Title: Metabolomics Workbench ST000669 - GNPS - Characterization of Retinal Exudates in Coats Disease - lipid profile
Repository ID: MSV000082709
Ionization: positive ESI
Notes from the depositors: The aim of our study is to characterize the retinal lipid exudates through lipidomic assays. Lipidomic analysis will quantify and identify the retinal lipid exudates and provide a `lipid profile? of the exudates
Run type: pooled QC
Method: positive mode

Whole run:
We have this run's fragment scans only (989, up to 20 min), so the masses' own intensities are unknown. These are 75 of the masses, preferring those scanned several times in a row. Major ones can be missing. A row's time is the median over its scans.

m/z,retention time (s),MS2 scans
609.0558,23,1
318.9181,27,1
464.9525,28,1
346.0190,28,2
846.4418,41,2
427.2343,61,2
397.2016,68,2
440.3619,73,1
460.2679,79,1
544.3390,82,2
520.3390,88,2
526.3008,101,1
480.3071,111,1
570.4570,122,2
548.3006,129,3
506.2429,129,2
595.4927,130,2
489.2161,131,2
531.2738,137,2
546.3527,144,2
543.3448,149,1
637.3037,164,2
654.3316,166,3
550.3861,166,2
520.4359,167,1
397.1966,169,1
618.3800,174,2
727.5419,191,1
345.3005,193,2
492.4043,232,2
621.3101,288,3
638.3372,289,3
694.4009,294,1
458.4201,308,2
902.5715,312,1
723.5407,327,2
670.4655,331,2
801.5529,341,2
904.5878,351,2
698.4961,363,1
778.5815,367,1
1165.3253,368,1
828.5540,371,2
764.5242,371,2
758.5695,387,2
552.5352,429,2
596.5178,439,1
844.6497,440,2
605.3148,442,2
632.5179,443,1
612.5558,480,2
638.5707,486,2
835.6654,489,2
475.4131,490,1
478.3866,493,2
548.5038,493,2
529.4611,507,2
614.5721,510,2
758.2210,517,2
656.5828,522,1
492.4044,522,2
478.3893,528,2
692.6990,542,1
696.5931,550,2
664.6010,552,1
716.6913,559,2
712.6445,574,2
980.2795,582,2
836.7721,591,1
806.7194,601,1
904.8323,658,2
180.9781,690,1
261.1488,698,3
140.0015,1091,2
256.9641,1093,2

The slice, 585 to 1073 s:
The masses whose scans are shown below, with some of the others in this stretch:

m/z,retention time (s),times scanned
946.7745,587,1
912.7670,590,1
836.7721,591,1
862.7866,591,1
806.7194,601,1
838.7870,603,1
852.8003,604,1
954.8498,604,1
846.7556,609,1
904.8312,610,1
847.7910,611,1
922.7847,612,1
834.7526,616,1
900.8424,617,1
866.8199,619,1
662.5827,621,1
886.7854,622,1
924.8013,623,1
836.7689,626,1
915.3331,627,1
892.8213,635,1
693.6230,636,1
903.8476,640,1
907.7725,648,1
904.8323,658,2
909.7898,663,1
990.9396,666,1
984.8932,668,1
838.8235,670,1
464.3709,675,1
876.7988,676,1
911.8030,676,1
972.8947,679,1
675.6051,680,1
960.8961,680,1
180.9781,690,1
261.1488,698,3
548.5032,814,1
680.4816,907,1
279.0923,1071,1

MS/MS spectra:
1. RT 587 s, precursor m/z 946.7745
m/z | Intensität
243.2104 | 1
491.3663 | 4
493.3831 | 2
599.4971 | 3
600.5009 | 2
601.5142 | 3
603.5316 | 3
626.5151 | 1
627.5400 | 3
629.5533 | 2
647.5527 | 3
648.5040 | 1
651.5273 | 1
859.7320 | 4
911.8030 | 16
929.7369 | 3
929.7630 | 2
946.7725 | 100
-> Best ion formula, uncertain: C61H102NO6+. What was isolated is the M+2 isotope of that ion.

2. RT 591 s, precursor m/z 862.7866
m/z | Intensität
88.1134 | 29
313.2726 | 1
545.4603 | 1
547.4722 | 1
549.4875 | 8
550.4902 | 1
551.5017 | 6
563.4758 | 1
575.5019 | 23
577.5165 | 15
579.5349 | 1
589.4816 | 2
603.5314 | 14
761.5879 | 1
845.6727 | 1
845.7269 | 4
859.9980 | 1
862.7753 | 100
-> Ion formula C54H104NO6+; adduct and structure open. Likely class: Glycerolipids.
Peaks:
  547.4722 = C35H63O4+
  549.4875 = C35H65O4+
  551.5017 = C35H67O4+
  575.5019 = C37H67O4+
  577.5165 = C37H69O4+
  603.5314 = C39H71O4+
  862.7753 = C54H104NO6+ (precursor)

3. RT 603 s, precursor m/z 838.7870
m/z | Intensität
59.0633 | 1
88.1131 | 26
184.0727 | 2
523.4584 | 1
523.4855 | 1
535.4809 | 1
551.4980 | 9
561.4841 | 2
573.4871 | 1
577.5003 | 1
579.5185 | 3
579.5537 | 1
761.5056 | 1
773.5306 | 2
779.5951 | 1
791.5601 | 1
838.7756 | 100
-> Ion formula C52H104NO6+; adduct and structure open. A better scan would help confirm this.

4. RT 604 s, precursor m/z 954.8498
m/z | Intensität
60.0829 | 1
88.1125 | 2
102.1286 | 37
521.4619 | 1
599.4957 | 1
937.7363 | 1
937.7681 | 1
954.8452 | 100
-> Best ion formula, uncertain: C61H112NO6+.

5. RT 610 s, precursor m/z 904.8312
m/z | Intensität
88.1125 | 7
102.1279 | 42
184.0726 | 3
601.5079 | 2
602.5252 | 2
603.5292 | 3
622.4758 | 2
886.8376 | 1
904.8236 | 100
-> Best ion formula, uncertain: C57H110NO6+.

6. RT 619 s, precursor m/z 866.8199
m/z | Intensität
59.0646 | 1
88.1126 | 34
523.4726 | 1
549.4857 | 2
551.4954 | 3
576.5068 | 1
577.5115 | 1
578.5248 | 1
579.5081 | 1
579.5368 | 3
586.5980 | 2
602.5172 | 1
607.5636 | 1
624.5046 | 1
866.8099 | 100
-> Best ion formula, uncertain: C54H108NO6+.
Peaks:
  579.5368 = C37H71O4+
  866.8099 = C54H108NO6+ (precursor)

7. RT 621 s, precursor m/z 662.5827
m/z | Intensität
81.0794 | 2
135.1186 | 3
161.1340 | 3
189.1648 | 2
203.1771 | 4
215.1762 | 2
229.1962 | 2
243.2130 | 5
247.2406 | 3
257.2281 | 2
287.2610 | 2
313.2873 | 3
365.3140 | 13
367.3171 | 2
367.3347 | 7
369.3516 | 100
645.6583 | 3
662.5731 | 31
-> Tentatively the lipid CE 18:4 (C45H72O2, [M+NH4]+).
Peaks:
  367.3347 = C27H43+
  369.3516 = C27H45+

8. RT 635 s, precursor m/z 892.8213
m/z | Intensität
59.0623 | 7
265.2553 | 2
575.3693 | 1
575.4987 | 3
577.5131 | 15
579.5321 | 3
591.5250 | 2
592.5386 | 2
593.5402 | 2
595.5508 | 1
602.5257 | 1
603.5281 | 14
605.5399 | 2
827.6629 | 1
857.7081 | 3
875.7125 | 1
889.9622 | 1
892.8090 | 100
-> Best ion formula, uncertain: C56H108NO6+. What was isolated is the M+2 isotope of that ion.

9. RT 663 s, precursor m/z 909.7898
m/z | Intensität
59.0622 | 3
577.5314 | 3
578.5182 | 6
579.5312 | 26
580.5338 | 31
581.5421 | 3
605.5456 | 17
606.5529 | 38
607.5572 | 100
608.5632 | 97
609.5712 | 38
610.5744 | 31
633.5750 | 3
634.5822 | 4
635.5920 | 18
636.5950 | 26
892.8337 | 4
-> Best ion formula, uncertain: C57H106NaO6+.

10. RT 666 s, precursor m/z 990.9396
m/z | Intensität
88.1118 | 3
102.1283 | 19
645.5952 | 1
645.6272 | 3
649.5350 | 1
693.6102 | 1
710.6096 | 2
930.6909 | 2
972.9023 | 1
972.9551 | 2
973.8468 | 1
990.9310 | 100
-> By mass alone: 102.1283 C6H16N+, 88.1118 C5H14N+. Formula: undetermined. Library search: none.

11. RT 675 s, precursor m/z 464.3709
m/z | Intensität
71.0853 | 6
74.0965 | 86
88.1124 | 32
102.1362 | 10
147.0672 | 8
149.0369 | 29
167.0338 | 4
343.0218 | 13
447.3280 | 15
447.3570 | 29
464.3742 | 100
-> Best ion formula, uncertain: C28H50NO4+. A better scan would help confirm this.
Peaks:
  71.0853 = C5H11+
  74.0965 = C4H12N+
  88.1124 = C5H14N+
  167.0338 = C8H7O4+
  464.3742 = C28H50NO4+ (precursor)

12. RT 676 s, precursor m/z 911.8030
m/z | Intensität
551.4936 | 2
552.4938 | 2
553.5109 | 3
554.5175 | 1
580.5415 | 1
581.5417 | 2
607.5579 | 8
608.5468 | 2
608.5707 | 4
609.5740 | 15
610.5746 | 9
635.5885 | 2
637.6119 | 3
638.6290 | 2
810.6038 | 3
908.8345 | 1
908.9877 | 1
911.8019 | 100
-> Ion formula C57H108NaO6+; adduct and structure open. Another ion of the same compound would help confirm this.

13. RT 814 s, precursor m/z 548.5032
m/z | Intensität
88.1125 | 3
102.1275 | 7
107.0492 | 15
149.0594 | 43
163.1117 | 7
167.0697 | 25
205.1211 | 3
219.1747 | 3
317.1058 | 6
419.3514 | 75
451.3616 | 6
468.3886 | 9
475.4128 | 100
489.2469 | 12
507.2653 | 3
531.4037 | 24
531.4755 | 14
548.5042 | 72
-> [M+NH4]+ of C35H62O3; probably Irganox 1076, CCCCCCCCCCCCCCCCCCOC(=O)CCc1cc(C(C)(C)C)c(O)c(C(C)(C)C)c1 or a near isomer.
Peaks:
  107.0492 = C7H7O+
  149.0594 = C9H9O2+
  163.1117 = C11H15O+
  167.0697 = C9H11O3+
  419.3514 = C27H47O3+ loss of C8H19N
  475.4128 = C31H55O3+ loss of C4H11N
  531.4755 = C35H63O3+ loss of NH3
  548.5042 = C35H66NO3+ (precursor)
Chance of each structure for C35H62O3 [M+NH4]+:
  Irganox 1076, CCCCCCCCCCCCCCCCCCOC(=O)CCc1cc(C(C)(C)C)c(O)c(C(C)(C)C)c1 (38%)
  octadecyl 3-(2,3-ditert-butyl-4-hydroxyphenyl)propanoate, CCCCCCCCCCCCCCCCCCOC(=O)CCc1ccc(O)c(C(C)(C)C)c1C(C)(C)C (3%)
  none of these (59%)

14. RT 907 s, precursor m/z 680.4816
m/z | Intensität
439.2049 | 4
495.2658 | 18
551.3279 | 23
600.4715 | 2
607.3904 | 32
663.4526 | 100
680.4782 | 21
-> Likely Tris(2,4-di-tert-butylphenyl)phosphate, CC(C)(C)c1ccc(OP(=O)(Oc2ccc(C(C)(C)C)cc2C(C)(C)C)Oc2ccc(C(C)(C)C)cc2C(C)(C)C)c(C(C)(C)C)c1 (C42H63O4P, [M+NH4]+).
Peaks:
  439.2049 = C26H32O4P+
  495.2658 = C30H40O4P+ loss of C12H27N
  551.3279 = C34H48O4P+ loss of C8H19N
  607.3904 = C38H56O4P+ loss of C4H11N
  663.4526 = C42H64O4P+ loss of NH3
  680.4782 = C42H67NO4P+ (precursor)
Chance of each structure for C42H63O4P [M+NH4]+:
  Tris(2,4-di-tert-butylphenyl)phosphate, CC(C)(C)c1ccc(OP(=O)(Oc2ccc(C(C)(C)C)cc2C(C)(C)C)Oc2ccc(C(C)(C)C)cc2C(C)(C)C)c(C(C)(C)C)c1 (73%)
  tris(3,5-ditert-butylphenyl) phosphate, CC(C)(C)c1cc(OP(=O)(Oc2cc(C(C)(C)C)cc(C(C)(C)C)c2)Oc2cc(C(C)(C)C)cc(C(C)(C)C)c2)cc(C(C)(C)C)c1 (4%)
  none of these (23%)

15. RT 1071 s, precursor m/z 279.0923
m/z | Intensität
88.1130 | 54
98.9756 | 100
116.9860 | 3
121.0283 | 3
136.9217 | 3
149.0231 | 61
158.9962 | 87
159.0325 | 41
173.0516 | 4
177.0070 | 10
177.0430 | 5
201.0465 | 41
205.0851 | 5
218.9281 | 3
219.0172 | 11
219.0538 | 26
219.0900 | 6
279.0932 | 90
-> Ion formula C18H16OP+; adduct and structure open. Some main peaks are unassigned, so the spectrum may be mixed.

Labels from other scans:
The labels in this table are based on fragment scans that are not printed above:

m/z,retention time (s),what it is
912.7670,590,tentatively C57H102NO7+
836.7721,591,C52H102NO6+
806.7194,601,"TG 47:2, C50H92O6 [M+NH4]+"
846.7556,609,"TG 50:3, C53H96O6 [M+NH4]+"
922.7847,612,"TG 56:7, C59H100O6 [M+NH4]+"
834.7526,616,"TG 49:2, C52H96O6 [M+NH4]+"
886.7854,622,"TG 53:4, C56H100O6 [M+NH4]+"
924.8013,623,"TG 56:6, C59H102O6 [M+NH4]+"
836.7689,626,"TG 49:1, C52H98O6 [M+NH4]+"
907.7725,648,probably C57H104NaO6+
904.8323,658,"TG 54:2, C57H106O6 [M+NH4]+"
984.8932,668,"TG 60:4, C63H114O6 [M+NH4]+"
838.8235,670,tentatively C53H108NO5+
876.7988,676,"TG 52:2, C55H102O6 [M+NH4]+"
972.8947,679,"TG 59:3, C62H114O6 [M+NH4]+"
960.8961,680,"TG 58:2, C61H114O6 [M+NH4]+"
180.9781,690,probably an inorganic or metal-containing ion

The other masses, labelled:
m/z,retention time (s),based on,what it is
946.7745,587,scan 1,perhaps an isotope peak of C61H102NO6+
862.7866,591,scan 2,C54H104NO6+
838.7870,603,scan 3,probably C52H104NO6+
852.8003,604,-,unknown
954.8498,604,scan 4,tentatively C61H112NO6+
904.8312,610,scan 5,tentatively C57H110NO6+
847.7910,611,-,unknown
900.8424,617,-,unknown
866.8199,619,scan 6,tentatively C54H108NO6+
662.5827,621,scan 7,"tentatively CE 18:4, C45H72O2 [M+NH4]+"
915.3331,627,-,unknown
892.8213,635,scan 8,perhaps an isotope peak of C56H108NO6+
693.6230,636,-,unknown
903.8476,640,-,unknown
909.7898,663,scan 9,tentatively C57H106NaO6+
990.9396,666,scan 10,unknown
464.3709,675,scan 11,tentatively C28H50NO4+
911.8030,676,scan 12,probably C57H108NaO6+
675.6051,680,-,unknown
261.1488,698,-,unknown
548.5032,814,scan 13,"likely Irganox 1076 or an isomer, C35H62O3 [M+NH4]+, usually a lab contaminant"
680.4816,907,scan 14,"likely Tris(2,4-di-tert-butylphenyl)phosphate, C42H63O4P [M+NH4]+, usually a lab contaminant"
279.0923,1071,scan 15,probably C18H16OP+ (the spectrum may be mixed)